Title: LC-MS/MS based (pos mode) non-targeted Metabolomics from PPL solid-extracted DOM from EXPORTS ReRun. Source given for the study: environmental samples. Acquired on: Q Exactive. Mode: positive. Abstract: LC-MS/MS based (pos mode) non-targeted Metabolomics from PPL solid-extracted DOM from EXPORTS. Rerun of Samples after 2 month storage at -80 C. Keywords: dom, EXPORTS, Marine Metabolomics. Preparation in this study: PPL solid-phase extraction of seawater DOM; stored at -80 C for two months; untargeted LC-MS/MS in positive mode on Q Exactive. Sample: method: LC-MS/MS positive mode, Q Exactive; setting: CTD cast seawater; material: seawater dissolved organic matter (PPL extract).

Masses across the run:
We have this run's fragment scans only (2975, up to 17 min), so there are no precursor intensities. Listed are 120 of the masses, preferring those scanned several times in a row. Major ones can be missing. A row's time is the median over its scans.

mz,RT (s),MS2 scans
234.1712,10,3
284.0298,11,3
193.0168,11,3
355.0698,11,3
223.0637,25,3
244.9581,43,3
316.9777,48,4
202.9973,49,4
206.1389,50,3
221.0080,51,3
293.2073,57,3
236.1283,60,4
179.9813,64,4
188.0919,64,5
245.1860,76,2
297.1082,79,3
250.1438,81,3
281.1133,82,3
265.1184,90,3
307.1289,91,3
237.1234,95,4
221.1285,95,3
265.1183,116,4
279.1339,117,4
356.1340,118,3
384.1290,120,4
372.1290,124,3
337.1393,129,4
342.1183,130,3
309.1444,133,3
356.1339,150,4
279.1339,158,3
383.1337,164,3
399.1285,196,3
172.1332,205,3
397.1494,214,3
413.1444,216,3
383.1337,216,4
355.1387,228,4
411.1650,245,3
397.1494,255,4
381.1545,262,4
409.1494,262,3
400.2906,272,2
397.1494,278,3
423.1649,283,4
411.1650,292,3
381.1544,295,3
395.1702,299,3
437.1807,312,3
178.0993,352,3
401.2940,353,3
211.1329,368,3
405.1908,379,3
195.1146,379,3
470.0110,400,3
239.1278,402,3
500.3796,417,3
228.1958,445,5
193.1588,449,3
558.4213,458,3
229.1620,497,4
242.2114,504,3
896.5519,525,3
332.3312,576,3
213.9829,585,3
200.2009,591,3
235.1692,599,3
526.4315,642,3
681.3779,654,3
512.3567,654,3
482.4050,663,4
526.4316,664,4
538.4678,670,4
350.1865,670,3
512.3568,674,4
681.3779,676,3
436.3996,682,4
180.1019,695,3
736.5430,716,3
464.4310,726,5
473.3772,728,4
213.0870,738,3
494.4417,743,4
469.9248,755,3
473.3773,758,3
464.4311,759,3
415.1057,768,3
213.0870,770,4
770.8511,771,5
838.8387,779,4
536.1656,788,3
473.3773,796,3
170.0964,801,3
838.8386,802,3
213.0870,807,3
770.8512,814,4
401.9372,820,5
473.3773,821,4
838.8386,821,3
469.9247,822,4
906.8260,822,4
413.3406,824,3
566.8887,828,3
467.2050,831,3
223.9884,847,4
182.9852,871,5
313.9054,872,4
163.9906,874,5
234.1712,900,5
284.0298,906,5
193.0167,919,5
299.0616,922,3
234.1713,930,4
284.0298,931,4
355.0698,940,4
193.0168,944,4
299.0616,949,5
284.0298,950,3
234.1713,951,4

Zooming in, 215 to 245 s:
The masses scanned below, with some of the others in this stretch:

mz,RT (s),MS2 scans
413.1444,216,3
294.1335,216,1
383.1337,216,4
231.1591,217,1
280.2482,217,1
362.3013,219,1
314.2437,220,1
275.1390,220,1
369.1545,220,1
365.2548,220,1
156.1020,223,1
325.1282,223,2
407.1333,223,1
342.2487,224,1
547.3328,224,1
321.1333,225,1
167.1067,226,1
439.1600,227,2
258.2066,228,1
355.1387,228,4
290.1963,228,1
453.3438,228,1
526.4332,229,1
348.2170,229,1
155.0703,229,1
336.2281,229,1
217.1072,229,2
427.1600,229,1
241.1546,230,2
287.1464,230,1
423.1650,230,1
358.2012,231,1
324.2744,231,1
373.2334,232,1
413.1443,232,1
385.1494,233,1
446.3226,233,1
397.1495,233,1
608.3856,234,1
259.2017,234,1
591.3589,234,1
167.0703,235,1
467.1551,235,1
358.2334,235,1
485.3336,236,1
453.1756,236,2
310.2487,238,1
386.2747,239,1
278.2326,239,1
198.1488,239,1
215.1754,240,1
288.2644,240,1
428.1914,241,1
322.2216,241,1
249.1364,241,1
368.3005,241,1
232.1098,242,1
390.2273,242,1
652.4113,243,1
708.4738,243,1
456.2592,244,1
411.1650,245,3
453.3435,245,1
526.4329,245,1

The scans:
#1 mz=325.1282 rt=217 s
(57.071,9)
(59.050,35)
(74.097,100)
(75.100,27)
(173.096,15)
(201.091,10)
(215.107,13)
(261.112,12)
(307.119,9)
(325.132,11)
Likely formula C16H20O7 ([M+H]+, ion C16H21O7+). Much of the strong signal is not assigned to this ion.

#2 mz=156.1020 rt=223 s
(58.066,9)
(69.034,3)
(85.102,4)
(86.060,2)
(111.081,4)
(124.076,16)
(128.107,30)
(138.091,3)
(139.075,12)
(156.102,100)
Ion formula C8H14NO2+; adduct and structure open. Confidence 1.00.
Peak assignments: 156.102 C8H14NO2+ (precursor); 139.075 C8H11O2+; 138.091 C8H12NO+; 128.107 C7H14NO+; 124.076 C7H10NO+; 111.081 C7H11O+; 86.060 C4H8NO+; 85.102 C6H13+; 69.034 C4H5O+; 58.066 C3H8N+

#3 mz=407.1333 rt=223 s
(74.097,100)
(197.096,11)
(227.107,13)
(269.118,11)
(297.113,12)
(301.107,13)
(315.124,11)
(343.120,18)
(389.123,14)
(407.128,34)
Ion formula probably C20H23O9+.

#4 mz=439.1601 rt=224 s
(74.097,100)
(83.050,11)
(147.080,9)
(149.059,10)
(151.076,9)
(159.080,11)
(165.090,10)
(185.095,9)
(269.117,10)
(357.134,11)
Ion formula probably C21H27O10+. A better scan would help confirm this. Much of the strong signal is not assigned to this ion.

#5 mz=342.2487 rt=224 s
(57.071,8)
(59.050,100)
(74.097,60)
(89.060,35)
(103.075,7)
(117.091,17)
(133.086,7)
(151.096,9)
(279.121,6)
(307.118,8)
Low-mass fragments fit 133.086 C6H13O3+, 117.091 C6H13O2+, 103.075 C5H11O2+, 89.060 C4H9O2+, 74.097 C4H12N+, 57.071 C4H9+. Commonly read as 89.060 (polyethylene glycol unit), though other structures fit. No confident formula. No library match.

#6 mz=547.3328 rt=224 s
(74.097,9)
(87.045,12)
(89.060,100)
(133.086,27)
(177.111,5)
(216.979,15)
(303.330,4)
[M+H]+ of C24H50O13, probably dodecaethylene glycol, OCCOCCOCCOCCOCCOCCOCCOCCOCCOCCOCCOCCO. Confidence 0.83. Likely class: Organooxygen compounds.
Peak assignments: 133.086 C6H13O3+ (*CCOCCOCCO); 89.060 C4H9O2+ (*CCOCCO); 87.045 C4H7O2+
Structure candidates for C24H50O13 [M+H]+, most likely first: dodecaethylene glycol, OCCOCCOCCOCCOCCOCCOCCOCCOCCOCCOCCOCCO: 0.83; not listed: 0.17

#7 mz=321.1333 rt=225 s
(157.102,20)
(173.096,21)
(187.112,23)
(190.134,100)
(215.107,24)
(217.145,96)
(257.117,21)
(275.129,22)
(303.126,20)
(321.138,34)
Likely formula C17H20O6 ([M+H]+, ion C17H21O6+). Confidence 0.86.
Peak assignments: 321.138 C17H21O6+ (precursor); 275.129 C16H19O4+; 215.107 C14H15O2+; 187.112 C13H15O+; 173.096 C12H13O+; 157.102 C12H13+
Structure candidates for C17H20O6 [M+H]+, most likely first: CCC1OC(=O)C2=C1CC1OC(=O)C3(C)C(O)C4OC4C2(C)C13: 0.19; CC1(C)CC2(O)C(=O)OC3OC45CCCC46C(CC1C326)OC5=O: 0.12; Oidiolactone A, COC1OC(=O)C=C2C3(C)CCCC4(C)C(=O)OC(C43)C3OC213: 0.09; not listed: 0.60

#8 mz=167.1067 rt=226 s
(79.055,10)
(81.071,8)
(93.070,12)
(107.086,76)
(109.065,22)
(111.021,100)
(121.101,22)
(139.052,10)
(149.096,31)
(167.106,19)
Ion formula C10H15O2+; adduct and structure open. Confidence 1.00.
Peak assignments: 167.106 C10H15O2+ (precursor); 149.096 C10H13O+; 121.101 C9H13+; 109.065 C7H9O+; 107.086 C8H11+; 93.070 C7H9+; 81.071 C6H9+; 79.055 C6H7+

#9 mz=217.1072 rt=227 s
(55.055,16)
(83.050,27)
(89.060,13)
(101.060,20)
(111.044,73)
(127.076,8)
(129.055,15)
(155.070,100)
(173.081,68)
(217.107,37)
Tentatively Lactone G (AA-DEG), O=C1CCCCC(=O)OCCOCCO1 (C10H16O5, [M+H]+). Confidence 0.52.
Peak assignments: 217.107 C10H17O5+ (precursor); 173.081 C8H13O4+; 155.070 C8H11O3+; 129.055 C6H9O3+; 127.076 C7H11O2+; 111.044 C6H7O2+; 101.060 C5H9O2+; 89.060 C4H9O2+; 83.050 C5H7O+; 55.055 C4H7+
Structure candidates for C10H16O5 [M+H]+, most likely first: Lactone G (AA-DEG), O=C1CCCCC(=O)OCCOCCO1: 0.52; not listed: 0.48

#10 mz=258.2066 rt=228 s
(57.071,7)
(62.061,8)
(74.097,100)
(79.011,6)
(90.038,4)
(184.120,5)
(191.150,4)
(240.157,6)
Ion formula C14H28NO3+; adduct and structure open. Confidence 1.00.
Peak assignments: 74.097 C4H12N+; 62.061 C2H8NO+; 57.071 C4H9+

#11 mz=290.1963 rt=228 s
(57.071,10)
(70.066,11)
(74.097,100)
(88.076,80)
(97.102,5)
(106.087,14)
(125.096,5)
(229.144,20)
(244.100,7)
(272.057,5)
Likely formula C14H27NO5 ([M+H]+, ion C14H28NO5+). Confidence 0.81.
Peak assignments: 229.144 C12H21O4+; 125.096 C8H13O+; 106.087 C4H12NO2+; 97.102 C7H13+; 88.076 C4H10NO+; 74.097 C4H12N+; 70.066 C4H8N+; 57.071 C4H9+
Structure candidates for C14H27NO5 [M+H]+, most likely first: 10-[bis(2-hydroxyethyl)amino]-10-oxodecanoic acid, O=C(O)CCCCCCCCC(=O)N(CCO)CCO (in silico): 0.11; not listed: 0.89

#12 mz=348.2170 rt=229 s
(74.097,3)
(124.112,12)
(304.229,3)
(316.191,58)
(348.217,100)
Likely formula C20H29NO4 ([M+H]+, ion C20H30NO4+). Confidence 0.86.
Peak assignments: 348.217 C20H30NO4+ (precursor); 316.191 C19H26NO3+; 304.229 C19H30NO2+; 124.112 C8H14N+; 74.097 C4H12N+

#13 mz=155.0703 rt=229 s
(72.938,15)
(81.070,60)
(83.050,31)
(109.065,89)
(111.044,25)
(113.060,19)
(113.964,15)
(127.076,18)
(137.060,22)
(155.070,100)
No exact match. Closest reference: 2-(hydroxymethyl)benzoic acid, O=C(O)c1ccccc1CO ([M+H]+ 153.0546), shifted by +2.0157 (+H2). Formula C8H10O3, [M+H]+. The link is tentative.
Peak assignments: 155.070 C8H11O3+ (precursor); 137.060 C8H9O2+; 127.076 C7H11O2+; 113.060 C6H9O2+; 111.044 C6H7O2+; 109.065 C7H9O+; 83.050 C5H7O+; 81.070 C6H9+

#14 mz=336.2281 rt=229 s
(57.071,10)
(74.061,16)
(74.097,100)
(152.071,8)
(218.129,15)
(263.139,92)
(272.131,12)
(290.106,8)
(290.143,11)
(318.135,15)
Ion formula probably C18H30N3O3+. This ion alone may not settle the call. Confidence 0.89.
Peak assignments: 263.139 C14H19N2O3+; 218.129 C12H16N3O+; 152.071 C8H10NO2+; 74.097 C4H12N+; 74.061 C3H8NO+; 57.071 C4H9+

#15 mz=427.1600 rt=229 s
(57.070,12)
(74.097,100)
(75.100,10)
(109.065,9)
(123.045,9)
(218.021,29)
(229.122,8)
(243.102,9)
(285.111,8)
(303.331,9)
Ion formula probably C20H27O10+. This ion alone may not settle the call. Much of the strong signal is not assigned to this ion.

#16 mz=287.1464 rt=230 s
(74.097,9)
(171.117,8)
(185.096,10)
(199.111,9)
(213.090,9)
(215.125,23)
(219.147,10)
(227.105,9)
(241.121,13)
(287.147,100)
Low-mass fragments fit 74.097 C4H12N+. No confident formula. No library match.

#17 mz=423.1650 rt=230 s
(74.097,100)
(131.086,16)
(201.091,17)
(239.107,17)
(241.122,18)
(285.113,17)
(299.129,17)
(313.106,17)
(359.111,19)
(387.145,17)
Ion formula probably C21H27O9+. Confidence 0.82.
Peak assignments: 387.145 C21H23O7+; 299.129 C18H19O4+; 285.113 C17H17O4+; 241.122 C16H17O2+; 239.107 C16H15O2+; 201.091 C13H13O2+; 131.086 C10H11+
Structure candidates for C21H26O9 [M+H]+, most likely first: CC(=O)OCC12C(C=C(C)C(=O)C1OC(C)=O)OC1C(OC(C)=O)CC2(C)C12CO2: 0.15; not listed: 0.85

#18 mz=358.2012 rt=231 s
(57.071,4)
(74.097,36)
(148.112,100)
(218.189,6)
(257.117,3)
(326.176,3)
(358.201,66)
Ion formula probably C21H28NO4+. Confidence 0.87.
Peak assignments: 358.201 C21H28NO4+ (precursor); 148.112 C10H14N+; 74.097 C4H12N+; 57.071 C4H9+

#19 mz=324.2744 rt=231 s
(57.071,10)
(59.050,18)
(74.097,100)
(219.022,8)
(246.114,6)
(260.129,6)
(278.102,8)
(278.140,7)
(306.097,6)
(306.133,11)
Ion formula probably C16H38NO5+. Confidence 0.57.
Peak assignments: 59.050 C3H7O+; 57.071 C4H9+

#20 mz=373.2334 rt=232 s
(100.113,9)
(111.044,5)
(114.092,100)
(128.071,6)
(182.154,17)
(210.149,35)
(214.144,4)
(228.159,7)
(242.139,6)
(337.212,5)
Ion formula C18H33N2O6+; adduct and structure open. Confidence 1.00. Likely class: Carboxylic acids and derivatives.
Peak assignments: 337.212 C18H29N2O4+; 242.139 C12H20NO4+; 228.159 C12H22NO3+; 210.149 C12H20NO2+; 182.154 C11H20NO+; 128.071 C6H10NO2+; 114.092 C6H12NO+; 111.044 C6H7O2+; 100.113 C6H14N+

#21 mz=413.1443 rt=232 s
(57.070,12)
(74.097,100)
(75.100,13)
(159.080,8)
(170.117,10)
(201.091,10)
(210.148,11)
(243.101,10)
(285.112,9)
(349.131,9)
Ion formula C19H25O10+; adduct and structure open. A better scan would help confirm this. Much of the strong signal is not assigned to this ion.

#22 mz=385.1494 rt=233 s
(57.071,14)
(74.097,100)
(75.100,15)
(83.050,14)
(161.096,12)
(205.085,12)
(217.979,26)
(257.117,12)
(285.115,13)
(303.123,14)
Ion formula C18H25O9+; adduct and structure open. A better scan would help confirm this.

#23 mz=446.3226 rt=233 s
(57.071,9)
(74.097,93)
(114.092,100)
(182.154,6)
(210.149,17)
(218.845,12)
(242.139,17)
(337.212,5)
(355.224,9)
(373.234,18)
[M+NH4]+ of C22H40N2O6; a weak lead is O=C(O)CCCCCC(=O)NCCCCCCCCNC(=O)CCCCCC(=O)O or something close to it. Confidence 0.51. Likely class: Fatty Acyls.
Peak assignments: 373.234 C18H33N2O6+; 242.139 C12H20NO4+; 210.149 C12H20NO2+; 182.154 C11H20NO+; 114.092 C6H12NO+; 74.097 C4H12N+; 57.071 C4H9+

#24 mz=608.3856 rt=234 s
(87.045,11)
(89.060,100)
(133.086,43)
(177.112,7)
Best structure, with high confidence: HO-PEG13-OH, OCCOCCOCCOCCOCCOCCOCCOCCOCCOCCOCCOCCOCCO (C26H54O14, [M+NH4]+). Confidence 0.97. Likely class: Organooxygen compounds.
Peak assignments: 177.112 C8H17O4+ (*CCOCCOCCOCCO); 133.086 C6H13O3+ (*CCOCCOCCO); 89.060 C4H9O2+ (*CCOCCO); 87.045 C4H7O2+
Structure candidates for C26H54O14 [M+NH4]+, most likely first: HO-PEG13-OH, OCCOCCOCCOCCOCCOCCOCCOCCOCCOCCOCCOCCOCCO: 0.97; not listed: 0.03

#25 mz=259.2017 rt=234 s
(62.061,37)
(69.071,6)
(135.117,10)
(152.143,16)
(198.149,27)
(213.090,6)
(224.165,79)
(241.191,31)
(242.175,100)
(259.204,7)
Likely formula C13H26N2O3 ([M+H]+, ion C13H27N2O3+). Confidence 0.89.
Peak assignments: 259.204 C13H27N2O3+ (precursor); 242.175 C13H24NO3+; 241.191 C13H25N2O2+; 224.165 C13H22NO2+; 198.149 C11H20NO2+; 152.143 C10H18N+; 135.117 C10H15+; 69.071 C5H9+; 62.061 C2H8NO+

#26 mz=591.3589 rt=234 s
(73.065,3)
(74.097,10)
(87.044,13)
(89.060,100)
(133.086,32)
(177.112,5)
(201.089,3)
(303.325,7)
Elutes with scan 24, and the two masses fit one molecule, C26H54O14, as [M+NH4]+ there and [M+H]+ here. Best structure, with high confidence: HO-PEG13-OH, OCCOCCOCCOCCOCCOCCOCCOCCOCCOCCOCCOCCOCCO (C26H54O14, [M+H]+). Confidence 0.95. Likely class: Organooxygen compounds.
Peak assignments: 133.086 C6H13O3+ (*CCOCCOCCO); 89.060 C4H9O2+ (*CCOCCO); 87.044 C4H7O2+
Structure candidates for C26H54O14 [M+H]+, most likely first: HO-PEG13-OH, OCCOCCOCCOCCOCCOCCOCCOCCOCCOCCOCCOCCOCCO: 0.95; not listed: 0.05

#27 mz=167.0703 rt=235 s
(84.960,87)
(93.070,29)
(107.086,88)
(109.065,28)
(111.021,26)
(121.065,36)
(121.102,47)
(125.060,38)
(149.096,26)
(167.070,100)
Likely formula C9H10O3 ([M+H]+, ion C9H11O3+). Confidence 0.73.
Peak assignments: 167.070 C9H11O3+ (precursor); 125.060 C7H9O2+; 121.065 C8H9O+; 109.065 C7H9O+; 93.070 C7H9+

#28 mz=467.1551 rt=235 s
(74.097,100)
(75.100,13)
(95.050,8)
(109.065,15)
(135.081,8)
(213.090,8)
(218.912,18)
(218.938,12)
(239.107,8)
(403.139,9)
Low-mass fragments fit 135.081 C9H11O+, 109.065 C7H9O+, 95.050 C6H7O+, 74.097 C4H12N+. No confident formula. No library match.

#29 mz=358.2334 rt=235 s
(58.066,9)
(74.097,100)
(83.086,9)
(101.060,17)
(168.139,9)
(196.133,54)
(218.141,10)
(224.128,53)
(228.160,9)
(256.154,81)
Ion formula probably C17H32N3O5+. This ion alone may not settle the call. Confidence 0.72.
Peak assignments: 256.154 C13H22NO4+; 228.160 C12H22NO3+; 224.128 C12H18NO3+; 196.133 C11H18NO2+; 168.139 C10H18NO+; 101.060 C5H9O2+; 83.086 C6H11+; 74.097 C4H12N+; 58.066 C3H8N+

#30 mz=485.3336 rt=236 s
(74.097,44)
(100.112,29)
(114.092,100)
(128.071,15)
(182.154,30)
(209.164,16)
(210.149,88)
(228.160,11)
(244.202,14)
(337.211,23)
Likely formula C24H44N4O6 ([M+H]+, ion C24H45N4O6+). Confidence 0.96. Likely class: Fatty Acyls.
Peak assignments: 244.202 C12H26N3O2+; 228.160 C12H22NO3+; 210.149 C12H20NO2+; 209.164 C12H21N2O+; 182.154 C11H20NO+; 128.071 C6H10NO2+; 114.092 C6H12NO+; 100.112 C6H14N+; 74.097 C4H12N+

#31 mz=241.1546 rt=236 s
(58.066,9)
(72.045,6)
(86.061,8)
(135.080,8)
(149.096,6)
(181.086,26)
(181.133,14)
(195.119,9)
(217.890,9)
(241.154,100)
Ion formula probably C12H21N2O3+. Confidence 0.65.
Peak assignments: 241.154 C12H21N2O3+ (precursor); 181.133 C10H17N2O+; 181.086 C10H13O3+; 149.096 C10H13O+; 135.080 C9H11O+; 86.061 C4H8NO+; 72.045 C3H6NO+; 58.066 C3H8N+

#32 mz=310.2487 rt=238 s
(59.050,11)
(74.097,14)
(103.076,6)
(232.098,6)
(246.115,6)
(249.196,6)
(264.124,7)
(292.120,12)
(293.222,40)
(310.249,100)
Ion formula probably C17H32N3O2+.

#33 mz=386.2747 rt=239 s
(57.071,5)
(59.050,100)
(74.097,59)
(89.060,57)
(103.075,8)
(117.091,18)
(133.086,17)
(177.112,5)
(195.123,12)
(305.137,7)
Ion formula probably C17H40NO8+. Confidence 0.53.
Peak assignments: 195.123 C8H19O5+; 177.112 C8H17O4+; 133.086 C6H13O3+; 117.091 C6H13O2+; 103.075 C5H11O2+; 89.060 C4H9O2+; 59.050 C3H7O+; 57.071 C4H9+

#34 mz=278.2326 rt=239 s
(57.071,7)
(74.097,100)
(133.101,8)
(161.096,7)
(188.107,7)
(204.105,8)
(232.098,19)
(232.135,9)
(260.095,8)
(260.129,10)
Ion formula probably C14H32NO4+. Confidence 0.80.
Peak assignments: 133.101 C10H13+; 74.097 C4H12N+; 57.071 C4H9+

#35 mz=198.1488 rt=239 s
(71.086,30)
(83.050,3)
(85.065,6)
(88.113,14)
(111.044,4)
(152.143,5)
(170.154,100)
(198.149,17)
[M+H-H2O]+ of C11H21NO3; a weak lead is 6-oxo-6-(pentylamino)hexanoic acid, CCCCCNC(=O)CCCCC(=O)O or something close to it. Confidence 0.51.
Peak assignments: 198.149 C11H20NO2+ (precursor); 170.154 C10H20NO+; 152.143 C10H18N+; 88.113 C5H14N+; 85.065 C5H9O+; 71.086 C5H11+
Structure candidates for C11H21NO3 [M+H-H2O]+, most likely first: 6-oxo-6-(pentylamino)hexanoic acid, CCCCCNC(=O)CCCCC(=O)O: 0.35; 6-(2-methylbutylamino)-6-oxohexanoic acid, CCC(C)CNC(=O)CCCCC(=O)O: 0.16; 6-(3-methylbutylamino)-6-oxohexanoic acid, CC(C)CCNC(=O)CCCCC(=O)O: 0.05; not listed: 0.44

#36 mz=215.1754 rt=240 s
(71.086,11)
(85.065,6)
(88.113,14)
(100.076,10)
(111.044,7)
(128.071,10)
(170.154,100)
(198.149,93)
Likely formula C11H22N2O2 ([M+H]+, ion C11H23N2O2+). Confidence 0.98. Likely class: Fatty Acyls.
Peak assignments: 198.149 C11H20NO2+; 170.154 C10H20NO+; 128.071 C6H10NO2+; 111.044 C6H7O2+; 100.076 C5H10NO+; 88.113 C5H14N+; 85.065 C5H9O+; 71.086 C5H11+
Structure candidates for C11H22N2O2 [M+H]+, most likely first: N'-pentylhexanediamide, CCCCCNC(=O)CCCCC(N)=O: 0.38; CCC(C)CNC(=O)CCCCC(N)=O (in silico): 0.07; N'-(3-methylbutyl)hexanediamide, CC(C)CCNC(=O)CCCCC(N)=O: 0.04; not listed: 0.51

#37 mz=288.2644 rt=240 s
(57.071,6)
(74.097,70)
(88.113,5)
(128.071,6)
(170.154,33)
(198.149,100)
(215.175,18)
Low-mass fragments fit 74.097 C4H12N+. No confident formula. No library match.

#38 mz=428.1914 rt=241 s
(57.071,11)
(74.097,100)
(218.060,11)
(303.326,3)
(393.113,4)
Ion formula C20H30NO9+; adduct and structure open. This ion alone may not settle the call. Confidence 0.91.
Peak assignments: 218.060 C15H8NO+; 57.071 C4H9+

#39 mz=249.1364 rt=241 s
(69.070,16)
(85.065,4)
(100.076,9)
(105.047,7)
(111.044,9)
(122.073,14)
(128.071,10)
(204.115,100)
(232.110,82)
Likely formula C11H21ClN2O2 ([M+H]+, ion C11H22ClN2O2+). Confidence 0.89. Likely class: Fatty Acyls.
Peak assignments: 232.110 C11H19ClNO2+; 204.115 C10H19ClNO+; 128.071 C6H10NO2+; 122.073 C5H13ClN+; 111.044 C6H7O2+; 105.047 C5H10Cl+; 100.076 C5H10NO+; 69.070 C5H9+
Structure candidates for C11H21ClN2O2 [M+H]+, most likely first: NC(=O)CCCCC(=O)NCCCCCCl (in silico): 0.21; not listed: 0.79

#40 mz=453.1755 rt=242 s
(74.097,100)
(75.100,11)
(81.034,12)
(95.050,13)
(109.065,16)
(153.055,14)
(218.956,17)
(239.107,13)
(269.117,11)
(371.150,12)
Ion formula probably C22H29O10+.

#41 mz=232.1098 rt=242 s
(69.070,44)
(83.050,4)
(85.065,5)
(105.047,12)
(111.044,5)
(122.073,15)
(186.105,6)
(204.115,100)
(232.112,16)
Appears at about the same time as scan 39, and together they fit one molecule, C11H21ClN2O2, as [M+H]+ there and [M+H-NH3]+ here. That would make the ion C11H19ClNO2+.
Peak assignments: 232.112 C11H19ClNO2+ (precursor); 204.115 C10H19ClNO+; 186.105 C10H17ClN+; 122.073 C5H13ClN+; 111.044 C6H7O2+; 105.047 C5H10Cl+; 85.065 C5H9O+; 69.070 C5H9+

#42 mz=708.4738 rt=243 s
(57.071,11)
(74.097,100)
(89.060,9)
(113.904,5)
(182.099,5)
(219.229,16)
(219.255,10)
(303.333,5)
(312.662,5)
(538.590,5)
Low-mass fragments fit 89.060 C4H9O2+, 74.097 C4H12N+. No confident formula. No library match.

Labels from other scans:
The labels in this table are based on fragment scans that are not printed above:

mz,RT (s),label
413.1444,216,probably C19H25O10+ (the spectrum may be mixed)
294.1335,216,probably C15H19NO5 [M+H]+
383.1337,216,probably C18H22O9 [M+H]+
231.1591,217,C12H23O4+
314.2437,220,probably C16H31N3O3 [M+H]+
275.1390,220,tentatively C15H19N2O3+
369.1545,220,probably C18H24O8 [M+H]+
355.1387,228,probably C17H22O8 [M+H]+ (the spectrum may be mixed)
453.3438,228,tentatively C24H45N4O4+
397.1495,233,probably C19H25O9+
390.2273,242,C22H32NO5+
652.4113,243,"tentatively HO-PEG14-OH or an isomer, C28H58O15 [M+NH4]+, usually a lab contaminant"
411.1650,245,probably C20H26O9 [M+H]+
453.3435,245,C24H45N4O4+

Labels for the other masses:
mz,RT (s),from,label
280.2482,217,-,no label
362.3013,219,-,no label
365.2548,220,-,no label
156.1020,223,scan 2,C8H14NO2+
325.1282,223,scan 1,probably C16H20O7 [M+H]+ (the spectrum may be mixed)
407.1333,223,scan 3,tentatively C20H23O9+
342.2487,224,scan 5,no label
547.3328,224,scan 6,"likely dodecaethylene glycol, C24H50O13 [M+H]+, usually a lab contaminant"
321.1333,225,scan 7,probably C17H20O6 [M+H]+
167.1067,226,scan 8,C10H15O2+
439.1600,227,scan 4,tentatively C21H27O10+ (the spectrum may be mixed)
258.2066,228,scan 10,C14H28NO3+
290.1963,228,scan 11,probably C14H27NO5 [M+H]+
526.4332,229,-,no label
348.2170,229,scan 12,probably C20H29NO4 [M+H]+
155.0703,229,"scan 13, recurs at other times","probably C8H10O3 [M+H]+ (perhaps background, or a peak's tail)"
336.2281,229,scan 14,tentatively C18H30N3O3+
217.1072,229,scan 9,"tentatively Lactone G (AA-DEG), C10H16O5 [M+H]+, usually a lab contaminant"
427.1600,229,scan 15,tentatively C20H27O10+ (the spectrum may be mixed)
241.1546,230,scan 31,tentatively C12H21N2O3+
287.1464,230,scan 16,no label
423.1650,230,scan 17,tentatively C21H27O9+
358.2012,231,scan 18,tentatively C21H28NO4+
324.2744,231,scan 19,tentatively C16H38NO5+
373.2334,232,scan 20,C18H33N2O6+
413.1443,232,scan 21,probably C19H25O10+ (the spectrum may be mixed)
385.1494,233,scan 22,probably C18H25O9+
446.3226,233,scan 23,"tentatively O=C(O)CCCCCC(=O)NCCCCCCCCNC(=O)CCCCCC(=O)O or an isomer, C22H40N2O6 [M+NH4]+"
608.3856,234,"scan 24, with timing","probably [M+NH4]+ of the molecule that gives 591.3589 (HO-PEG13-OH), usually a lab contaminant"
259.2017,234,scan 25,probably C13H26N2O3 [M+H]+
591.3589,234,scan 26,"HO-PEG13-OH, C26H54O14 [M+H]+, usually a lab contaminant"
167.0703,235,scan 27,probably C9H10O3 [M+H]+
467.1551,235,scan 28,no label
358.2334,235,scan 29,tentatively C17H32N3O5+
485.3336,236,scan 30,probably C24H44N4O6 [M+H]+
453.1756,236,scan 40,tentatively C22H29O10+
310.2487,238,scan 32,tentatively C17H32N3O2+
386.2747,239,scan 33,tentatively C17H40NO8+
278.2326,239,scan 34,tentatively C14H32NO4+
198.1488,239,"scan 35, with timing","tentatively 6-oxo-6-(pentylamino)hexanoic acid or an isomer, C11H21NO3 [M+H-H2O]+, though it may just be [M+H-NH3]+ of the molecule that gives 215.1754 (C11H22N2O2)"
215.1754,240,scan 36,probably C11H22N2O2 [M+H]+
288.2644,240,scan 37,no label
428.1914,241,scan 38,probably C20H30NO9+
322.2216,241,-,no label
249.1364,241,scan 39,probably C11H21ClN2O2 [M+H]+
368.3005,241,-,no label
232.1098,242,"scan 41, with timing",probably [M+H-NH3]+ of the molecule that gives 249.1364 (C11H21ClN2O2)
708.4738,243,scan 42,no label
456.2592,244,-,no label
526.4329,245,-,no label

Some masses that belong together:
- At 234 s, 2 masses probably come from one molecule, HO-PEG13-OH (C26H54O14), usually a lab contaminant: 591.3589 [M+H]+ and 608.3856 [M+NH4]+.
- At 241 s, 2 masses probably come from one molecule, C11H21ClN2O2: 249.1364 [M+H]+ and 232.1098 [M+H-NH3]+.